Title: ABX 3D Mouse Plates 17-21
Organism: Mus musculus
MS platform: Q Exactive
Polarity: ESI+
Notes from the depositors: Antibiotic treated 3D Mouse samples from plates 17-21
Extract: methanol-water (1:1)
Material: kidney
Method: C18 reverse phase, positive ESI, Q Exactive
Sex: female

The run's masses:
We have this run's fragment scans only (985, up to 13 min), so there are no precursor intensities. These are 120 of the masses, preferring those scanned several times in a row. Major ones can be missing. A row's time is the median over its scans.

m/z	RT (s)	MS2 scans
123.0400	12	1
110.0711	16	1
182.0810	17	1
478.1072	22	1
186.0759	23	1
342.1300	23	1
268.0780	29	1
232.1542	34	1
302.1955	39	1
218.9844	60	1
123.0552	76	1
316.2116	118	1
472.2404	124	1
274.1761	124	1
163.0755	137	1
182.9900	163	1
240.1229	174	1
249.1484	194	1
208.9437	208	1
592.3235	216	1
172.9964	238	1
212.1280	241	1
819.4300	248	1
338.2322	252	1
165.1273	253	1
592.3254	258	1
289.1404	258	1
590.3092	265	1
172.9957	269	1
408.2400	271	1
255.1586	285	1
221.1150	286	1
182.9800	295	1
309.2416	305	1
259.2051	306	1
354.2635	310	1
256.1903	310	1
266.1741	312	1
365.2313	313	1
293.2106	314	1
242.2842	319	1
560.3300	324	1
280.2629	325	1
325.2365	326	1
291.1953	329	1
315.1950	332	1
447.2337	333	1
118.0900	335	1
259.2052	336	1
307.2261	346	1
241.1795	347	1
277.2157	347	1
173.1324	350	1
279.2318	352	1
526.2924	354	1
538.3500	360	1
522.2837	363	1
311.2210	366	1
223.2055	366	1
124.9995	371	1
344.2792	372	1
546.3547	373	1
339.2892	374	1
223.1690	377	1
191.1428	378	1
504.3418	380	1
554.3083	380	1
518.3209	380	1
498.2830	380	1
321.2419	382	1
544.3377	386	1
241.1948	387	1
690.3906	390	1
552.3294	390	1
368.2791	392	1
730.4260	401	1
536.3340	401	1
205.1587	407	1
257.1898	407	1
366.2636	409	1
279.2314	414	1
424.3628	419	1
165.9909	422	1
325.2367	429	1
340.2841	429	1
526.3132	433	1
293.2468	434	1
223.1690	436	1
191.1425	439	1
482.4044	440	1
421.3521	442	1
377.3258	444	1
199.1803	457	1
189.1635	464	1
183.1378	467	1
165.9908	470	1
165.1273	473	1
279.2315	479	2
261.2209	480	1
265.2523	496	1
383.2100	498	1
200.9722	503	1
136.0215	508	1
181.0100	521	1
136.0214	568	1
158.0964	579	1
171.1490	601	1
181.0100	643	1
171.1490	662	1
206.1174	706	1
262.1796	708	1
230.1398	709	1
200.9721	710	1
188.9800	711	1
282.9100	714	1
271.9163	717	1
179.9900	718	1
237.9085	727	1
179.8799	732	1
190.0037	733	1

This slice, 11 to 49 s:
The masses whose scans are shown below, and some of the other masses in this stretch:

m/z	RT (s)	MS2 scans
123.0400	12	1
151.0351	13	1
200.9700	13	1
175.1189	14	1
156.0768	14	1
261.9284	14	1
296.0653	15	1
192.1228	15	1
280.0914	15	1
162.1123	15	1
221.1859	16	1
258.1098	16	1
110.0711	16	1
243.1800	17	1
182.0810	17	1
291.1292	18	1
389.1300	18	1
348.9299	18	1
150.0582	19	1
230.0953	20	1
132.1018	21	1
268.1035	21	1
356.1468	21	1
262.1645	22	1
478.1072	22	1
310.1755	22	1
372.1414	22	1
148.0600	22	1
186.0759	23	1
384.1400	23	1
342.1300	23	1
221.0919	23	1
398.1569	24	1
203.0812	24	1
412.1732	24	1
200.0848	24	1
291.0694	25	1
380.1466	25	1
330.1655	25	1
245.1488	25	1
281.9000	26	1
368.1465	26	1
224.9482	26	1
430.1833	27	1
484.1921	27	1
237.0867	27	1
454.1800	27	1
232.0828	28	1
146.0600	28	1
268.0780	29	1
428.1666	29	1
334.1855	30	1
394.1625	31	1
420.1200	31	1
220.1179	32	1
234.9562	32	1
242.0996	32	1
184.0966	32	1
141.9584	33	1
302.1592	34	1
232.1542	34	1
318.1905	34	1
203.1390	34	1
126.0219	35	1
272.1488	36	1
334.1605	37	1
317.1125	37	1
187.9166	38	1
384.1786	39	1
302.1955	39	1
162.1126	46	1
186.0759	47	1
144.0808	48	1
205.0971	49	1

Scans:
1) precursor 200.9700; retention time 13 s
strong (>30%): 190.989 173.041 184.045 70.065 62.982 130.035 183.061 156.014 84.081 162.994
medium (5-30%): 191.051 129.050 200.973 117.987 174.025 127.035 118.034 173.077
Reads as inorganic or metal-containing ion. A better scan would help confirm this. Estimated probability 0.78.

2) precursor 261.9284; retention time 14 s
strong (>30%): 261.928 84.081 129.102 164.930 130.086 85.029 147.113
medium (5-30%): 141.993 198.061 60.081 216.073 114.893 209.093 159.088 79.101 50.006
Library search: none. No formula scored well. Low-mass fragments fit 60.081 C3H10N+.

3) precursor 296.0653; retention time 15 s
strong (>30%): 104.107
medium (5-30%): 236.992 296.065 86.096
Likely Glycero-3-phosphocholine, C[N+](C)(C)CCOP(=O)([O-])OCC(O)CO (C8H20NO6P, [M+K]+). Estimated probability 0.87. Likely class: Glycerophospholipids.
Structure candidates for C8H20NO6P [M+K]+, most likely first: Glycero-3-phosphocholine, C[N+](C)(C)CCOP(=O)([O-])OCC(O)CO, p=0.87; not listed, p=0.13

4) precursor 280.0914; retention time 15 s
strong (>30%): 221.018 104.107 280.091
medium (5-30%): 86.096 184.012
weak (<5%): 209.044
Comes out with scan 3, and the two masses fit one molecule, C8H20NO6P, as [M+K]+ there and [M+Na]+ here. [M+Na]+ of C8H20NO6P: Glycero-3-phosphocholine, C[N+](C)(C)CCOP(=O)([O-])OCC(O)CO. Estimated probability 0.98. Likely class: Glycerophospholipids.
Structure candidates for C8H20NO6P [M+Na]+, most likely first: Glycero-3-phosphocholine, C[N+](C)(C)CCOP(=O)([O-])OCC(O)CO, p=0.98; not listed, p=0.02

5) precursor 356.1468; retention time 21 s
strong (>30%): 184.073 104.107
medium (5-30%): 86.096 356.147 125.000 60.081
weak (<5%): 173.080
A weak lead: LPC 5:1;O, C13H26NO8P, [M+H]+. Estimated probability 0.90.

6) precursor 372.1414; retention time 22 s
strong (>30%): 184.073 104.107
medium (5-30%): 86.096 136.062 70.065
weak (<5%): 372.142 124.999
C13H27NO9P+; most likely C13H26NO9P as [M+H]+. No structure assigned. Estimated probability 0.96. Likely class: Glycerophospholipids.

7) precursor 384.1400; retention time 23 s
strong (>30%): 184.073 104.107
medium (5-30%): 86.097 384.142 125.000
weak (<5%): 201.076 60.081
A weak lead: LPC 6:2;O2, C14H26NO9P, [M+H]+. Estimated probability 0.69.

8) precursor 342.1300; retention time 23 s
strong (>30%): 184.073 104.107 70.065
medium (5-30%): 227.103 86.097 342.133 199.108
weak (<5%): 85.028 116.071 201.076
C12H25NO8P+; most likely C12H24NO8P as [M+H]+. No structure assigned. Estimated probability 0.82. Likely class: Glycerophospholipids.
Structure candidates, most likely first: CC(=O)OCC(COP(=O)([O-])OCC[N+](C)(C)C)OC(C)=O as [M+H]+, p=0.48; CC(=O)OC(C)C(=O)OCCOP(=O)(O)OCC[N+](C)(C)C as [M+H]+, p=0.06; not listed, p=0.46

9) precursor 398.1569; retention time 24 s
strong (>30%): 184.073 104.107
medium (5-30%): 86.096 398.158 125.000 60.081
A weak lead: LPC 7:2;O2, C15H28NO9P, [M+H]+. Estimated probability 0.52.

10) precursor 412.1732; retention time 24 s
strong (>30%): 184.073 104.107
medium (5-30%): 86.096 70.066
A weak lead: LPC 8:2;O2, C16H30NO9P, [M+H]+. Estimated probability 0.62.

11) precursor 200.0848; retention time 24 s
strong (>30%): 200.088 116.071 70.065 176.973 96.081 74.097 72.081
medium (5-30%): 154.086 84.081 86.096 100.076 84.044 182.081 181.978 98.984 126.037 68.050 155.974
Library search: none. No formula scored well. Low-mass fragments fit 96.081 C6H10N+, 84.081 C5H10N+, 74.097 C4H12N+, 72.081 C4H10N+, 70.065 C4H8N+. Commonly read as 84.081 (lysine or pipecolate immonium), 70.065 (proline immonium), though other structures fit.

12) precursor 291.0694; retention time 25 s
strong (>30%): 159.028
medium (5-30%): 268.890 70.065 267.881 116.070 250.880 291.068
[M+Na]+ of C10H12N4O5; best candidate, uncertain: Inosine, O=c1nc[nH]c2c1ncn2C1OC(CO)C(O)C1O. Estimated probability 0.58. Likely class: Purine nucleosides.
Structure candidates for C10H12N4O5 [M+Na]+, most likely first: Inosine, O=c1nc[nH]c2c1ncn2C1OC(CO)C(O)C1O, p=0.58; O=C1N=CN=C2C1C=NN2C1OC(CO)C(O)C1O, p=0.05; not listed, p=0.37

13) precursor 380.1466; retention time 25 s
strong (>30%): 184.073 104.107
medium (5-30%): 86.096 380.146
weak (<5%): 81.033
Elutes with scan 9, and together they fit one molecule, C15H28NO9P, as [M+H]+ there and [M+H-H2O]+ here. From this scan alone: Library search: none. Formula candidates: C15H27NO8P+ 0.58; C20H23NNaO5+ 0.38. The first would be C15H26NO8P as [M+H]+. Low-mass fragments fit 104.107 C5H14NO+, 86.096 C5H12N+. Commonly read as 104.107 (choline), though other structures fit.

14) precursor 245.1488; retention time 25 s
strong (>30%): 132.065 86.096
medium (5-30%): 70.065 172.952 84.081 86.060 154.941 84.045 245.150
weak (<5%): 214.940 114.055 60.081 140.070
[M+H]+ of C11H20N2O4; a weak lead is CC(C)CC(N)C(=O)N1CC(O)CC1C(=O)O or something close to it. Estimated probability 0.67. Likely class: Carboxylic acids and derivatives.

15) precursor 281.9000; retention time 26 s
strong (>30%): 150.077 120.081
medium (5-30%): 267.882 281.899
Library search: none. No formula scored well.

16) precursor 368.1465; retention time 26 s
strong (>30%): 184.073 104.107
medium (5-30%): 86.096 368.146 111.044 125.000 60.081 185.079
Tentative composition C14H27NO8P+. This ion alone may not settle the call. Estimated probability 0.61.

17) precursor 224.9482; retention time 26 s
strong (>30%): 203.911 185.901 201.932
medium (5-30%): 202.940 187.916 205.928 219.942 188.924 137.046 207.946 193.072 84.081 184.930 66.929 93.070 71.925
Reads as inorganic or metal-containing ion. Estimated probability 0.80.

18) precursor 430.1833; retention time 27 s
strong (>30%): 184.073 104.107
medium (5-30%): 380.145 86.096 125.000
Tentative composition C16H33NO10P+. This ion alone may not settle the call. Estimated probability 0.76.

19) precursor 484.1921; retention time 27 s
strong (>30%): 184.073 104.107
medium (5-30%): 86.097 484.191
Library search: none. No formula scored well. Low-mass fragments fit 104.107 C5H14NO+, 86.097 C5H12N+. Commonly read as 104.107 (choline), though other structures fit.

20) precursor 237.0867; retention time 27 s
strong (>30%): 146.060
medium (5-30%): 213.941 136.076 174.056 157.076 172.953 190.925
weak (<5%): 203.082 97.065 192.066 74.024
[M+H]+ of C11H12N2O4; a weak lead is Formylkynurenine, NC(CC(=O)c1ccccc1NC=O)C(=O)O or something close to it. Estimated probability 0.58.
Structure candidates, most likely first: Formylkynurenine, NC(CC(=O)c1ccccc1NC=O)C(=O)O as [M+H]+, p=0.34; 3-(5-hydroxy-1H-indol-3-yl)-2-oxopropanoic acid, O=C(O)C(=O)Cc1c[nH]c2ccc(O)cc12 as [M+NH4]+, p=0.13; not listed, p=0.53

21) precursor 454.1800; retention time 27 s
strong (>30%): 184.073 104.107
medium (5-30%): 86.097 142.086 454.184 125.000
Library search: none. No formula scored well. Low-mass fragments fit 142.086 C7H12NO2+, 104.107 C5H14NO+, 86.097 C5H12N+. Commonly read as 104.107 (choline), though other structures fit.

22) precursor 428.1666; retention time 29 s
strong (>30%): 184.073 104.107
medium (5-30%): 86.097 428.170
C16H31NO10P+; most likely C16H30NO10P as [M+H]+. No structure assigned. Estimated probability 0.72. Likely class: Glycerophospholipids.
Structure candidates for C16H30NO10P [M+H]+, most likely first: CC(=O)OC(COC(=O)CCCCC(=O)O)COP(=O)([O-])OCC[N+](C)(C)C (in silico), p=0.05; CC(=O)OCC(COP(=O)([O-])OCC[N+](C)(C)C)OC(=O)CCCCC(=O)O (in silico), p=0.04; C[N+](C)(C)CCOP(=O)([O-])OCC(OC(=O)CCCCCCC(=O)O)C(=O)O (in silico), p=0.03; not listed, p=0.88

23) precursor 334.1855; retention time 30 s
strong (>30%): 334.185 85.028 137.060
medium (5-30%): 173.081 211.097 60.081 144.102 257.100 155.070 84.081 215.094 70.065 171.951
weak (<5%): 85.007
Probably CAR 8:1;O3, C15H27NO7, as [M+H]+. Estimated probability 0.83.

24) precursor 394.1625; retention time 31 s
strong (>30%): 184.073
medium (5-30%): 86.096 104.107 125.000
Tentative composition C16H29NO8P+. This ion alone may not settle the call. Estimated probability 0.67.

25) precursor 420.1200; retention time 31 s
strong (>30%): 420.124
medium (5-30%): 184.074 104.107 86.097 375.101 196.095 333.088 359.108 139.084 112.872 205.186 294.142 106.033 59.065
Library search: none. Formula candidates: C17H23N3NaO6S+ 0.08. Low-mass fragments fit 104.107 C5H14NO+, 86.097 C5H12N+. Commonly read as 104.107 (choline), though other structures fit.

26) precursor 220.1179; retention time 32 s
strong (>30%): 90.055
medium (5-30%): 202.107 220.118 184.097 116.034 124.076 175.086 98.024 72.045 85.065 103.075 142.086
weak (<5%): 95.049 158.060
Putatively pantothenic acid (C9H17NO5, [M+H]+): CC(C)(CO)C(O)C(=O)NCCC(=O)O. Class: Organic oxygen compounds / Organooxygen compounds.

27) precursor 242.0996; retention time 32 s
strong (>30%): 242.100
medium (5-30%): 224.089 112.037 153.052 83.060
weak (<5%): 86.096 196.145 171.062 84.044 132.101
Comes out with scan 26, and the two masses fit one molecule, C9H17NO5, as [M+H]+ there and [M+Na]+ here. Likely pantothenic acid, CC(C)(CO)C(O)C(=O)NCCC(=O)O (C9H17NO5, [M+Na]+). Estimated probability 0.88. Likely class: Organooxygen compounds.
Structure candidates for C9H17NO5 [M+Na]+, most likely first: pantothenic acid, CC(C)(CO)C(O)C(=O)NCCC(=O)O, p=0.88; not listed, p=0.12

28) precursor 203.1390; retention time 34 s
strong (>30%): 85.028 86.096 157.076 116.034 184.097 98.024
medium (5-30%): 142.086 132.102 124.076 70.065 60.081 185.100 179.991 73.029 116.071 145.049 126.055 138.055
The ion is C9H19N2O3+. Estimated probability 0.98. Likely class: Carboxylic acids and derivatives. A better scan would help confirm this.
Structure candidates for C9H18N2O3 [M+H]+, most likely first: Ala-Leu, CC(C)CC(NC(=O)C(C)N)C(=O)O, p=0.19; Ala-Ile, CCC(C)C(NC(=O)C(C)N)C(=O)O, p=0.03; not listed, p=0.78

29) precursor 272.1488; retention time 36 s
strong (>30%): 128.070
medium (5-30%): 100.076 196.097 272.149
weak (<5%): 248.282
Tentative composition C13H22NO5+. Estimated probability 0.63.

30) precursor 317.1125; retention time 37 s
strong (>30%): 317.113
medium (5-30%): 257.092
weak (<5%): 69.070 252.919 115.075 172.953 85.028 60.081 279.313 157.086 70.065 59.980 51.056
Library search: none. No formula scored well. Mass differences fit C2H4O2 to 257.092. Low-mass fragments fit 157.086 C8H13O3+, 85.028 C4H5O2+, 70.065 C4H8N+, 69.070 C5H9+, 60.081 C3H10N+. Commonly read as 85.028 (the acylcarnitine marker), 70.065 (proline immonium), though other structures fit.

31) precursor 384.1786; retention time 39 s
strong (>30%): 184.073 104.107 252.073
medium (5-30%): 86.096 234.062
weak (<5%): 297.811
A weak lead: LPC 7:1;O, C15H30NO8P, [M+H]+. Estimated probability 0.84.

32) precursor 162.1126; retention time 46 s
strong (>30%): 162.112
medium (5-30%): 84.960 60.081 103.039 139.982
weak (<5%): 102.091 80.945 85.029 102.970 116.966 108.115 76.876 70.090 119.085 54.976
The ion is C7H16NO3+. Estimated probability 0.95.

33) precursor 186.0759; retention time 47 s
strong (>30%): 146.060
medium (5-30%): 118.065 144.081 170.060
Tentative composition C8H12NO4+. This ion alone may not settle the call. Some main peaks are unassigned, so the spectrum may be mixed.

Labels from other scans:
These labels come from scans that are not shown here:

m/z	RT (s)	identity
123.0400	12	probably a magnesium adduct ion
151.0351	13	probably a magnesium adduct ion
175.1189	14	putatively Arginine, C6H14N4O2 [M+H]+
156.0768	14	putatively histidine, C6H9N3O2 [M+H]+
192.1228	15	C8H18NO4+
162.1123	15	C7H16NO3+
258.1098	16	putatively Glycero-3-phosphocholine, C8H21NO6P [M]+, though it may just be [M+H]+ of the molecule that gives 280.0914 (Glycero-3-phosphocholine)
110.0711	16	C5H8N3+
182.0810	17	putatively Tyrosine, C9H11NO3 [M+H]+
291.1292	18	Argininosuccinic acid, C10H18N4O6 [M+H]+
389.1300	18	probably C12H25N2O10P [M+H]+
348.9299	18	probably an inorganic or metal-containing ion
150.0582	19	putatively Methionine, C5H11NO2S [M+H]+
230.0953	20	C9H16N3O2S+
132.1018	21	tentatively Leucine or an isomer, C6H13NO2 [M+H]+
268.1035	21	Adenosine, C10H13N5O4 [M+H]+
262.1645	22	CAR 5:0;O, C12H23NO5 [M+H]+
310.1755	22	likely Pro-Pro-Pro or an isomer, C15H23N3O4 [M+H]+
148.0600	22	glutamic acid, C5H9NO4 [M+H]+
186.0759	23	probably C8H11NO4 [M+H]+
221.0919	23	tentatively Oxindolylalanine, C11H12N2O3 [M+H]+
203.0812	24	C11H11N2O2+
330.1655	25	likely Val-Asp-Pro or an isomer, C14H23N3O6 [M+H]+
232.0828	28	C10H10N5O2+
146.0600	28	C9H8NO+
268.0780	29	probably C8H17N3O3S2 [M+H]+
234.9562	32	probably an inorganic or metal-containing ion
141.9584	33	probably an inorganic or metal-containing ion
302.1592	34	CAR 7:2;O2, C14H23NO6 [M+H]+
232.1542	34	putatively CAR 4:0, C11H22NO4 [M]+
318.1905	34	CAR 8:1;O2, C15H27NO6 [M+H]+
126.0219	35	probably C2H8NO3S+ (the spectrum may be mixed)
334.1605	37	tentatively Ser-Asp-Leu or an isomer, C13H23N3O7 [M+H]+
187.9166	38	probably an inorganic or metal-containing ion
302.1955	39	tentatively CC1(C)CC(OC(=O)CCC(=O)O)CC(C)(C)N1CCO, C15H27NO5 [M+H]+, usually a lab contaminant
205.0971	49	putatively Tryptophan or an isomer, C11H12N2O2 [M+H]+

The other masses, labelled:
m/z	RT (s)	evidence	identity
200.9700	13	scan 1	probably an inorganic or metal-containing ion
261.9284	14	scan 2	unknown
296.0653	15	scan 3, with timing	probably [M+K]+ of the molecule that gives 280.0914 (Glycero-3-phosphocholine)
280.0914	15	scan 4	Glycero-3-phosphocholine, C8H20NO6P [M+Na]+
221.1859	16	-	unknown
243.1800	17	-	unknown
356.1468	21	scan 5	tentatively LPC 5:1;O, C13H26NO8P [M+H]+
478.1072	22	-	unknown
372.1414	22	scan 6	probably C13H26NO9P [M+H]+
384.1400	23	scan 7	tentatively LPC 6:2;O2, C14H26NO9P [M+H]+
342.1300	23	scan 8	probably C12H24NO8P [M+H]+
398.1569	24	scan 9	tentatively LPC 7:2;O2, C15H28NO9P [M+H]+
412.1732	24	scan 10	tentatively LPC 8:2;O2, C16H30NO9P [M+H]+
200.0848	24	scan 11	unknown
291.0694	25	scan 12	tentatively Inosine, C10H12N4O5 [M+Na]+
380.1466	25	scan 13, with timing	probably [M+H-H2O]+ of the molecule that gives 398.1569 (tentatively LPC 7:2;O2)
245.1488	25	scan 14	tentatively CC(C)CC(N)C(=O)N1CC(O)CC1C(=O)O or an isomer, C11H20N2O4 [M+H]+
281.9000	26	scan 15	unknown
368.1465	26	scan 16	tentatively C14H27NO8P+
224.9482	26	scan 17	probably an inorganic or metal-containing ion
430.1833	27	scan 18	tentatively C16H33NO10P+
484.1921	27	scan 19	unknown
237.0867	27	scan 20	tentatively Formylkynurenine or an isomer, C11H12N2O4 [M+H]+
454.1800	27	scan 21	unknown
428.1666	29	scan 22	probably C16H30NO10P [M+H]+
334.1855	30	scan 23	likely CAR 8:1;O3, C15H27NO7 [M+H]+
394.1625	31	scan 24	tentatively C16H29NO8P+
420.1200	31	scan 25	unknown
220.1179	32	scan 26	putatively pantothenic acid, C9H17NO5 [M+H]+
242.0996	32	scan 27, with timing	probably [M+Na]+ of the molecule that gives 220.1179 (putatively pantothenic acid)
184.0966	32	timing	probably [M+H-2H2O]+ of the molecule that gives 220.1179 (putatively pantothenic acid)
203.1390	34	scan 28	probably C9H19N2O3+
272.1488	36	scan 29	tentatively C13H22NO5+
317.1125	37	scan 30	unknown
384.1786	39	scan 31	tentatively LPC 7:1;O, C15H30NO8P [M+H]+
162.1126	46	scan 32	C7H16NO3+
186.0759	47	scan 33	tentatively C8H12NO4+ (the spectrum may be mixed)
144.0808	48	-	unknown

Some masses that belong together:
- At 15 s, 2 masses probably come from one molecule, Glycero-3-phosphocholine (C8H20NO6P): 280.0914 [M+Na]+ and 296.0653 [M+K]+.
- At 24 s, 2 masses probably come from one molecule, tentatively LPC 7:2;O2 (C15H28NO9P): 398.1569 [M+H]+ and 380.1466 [M+H-H2O]+.
- At 32 s, 3 masses probably come from one molecule, putatively pantothenic acid (C9H17NO5): 220.1179 [M+H]+, 242.0996 [M+Na]+ and 184.0966 [M+H-2H2O]+.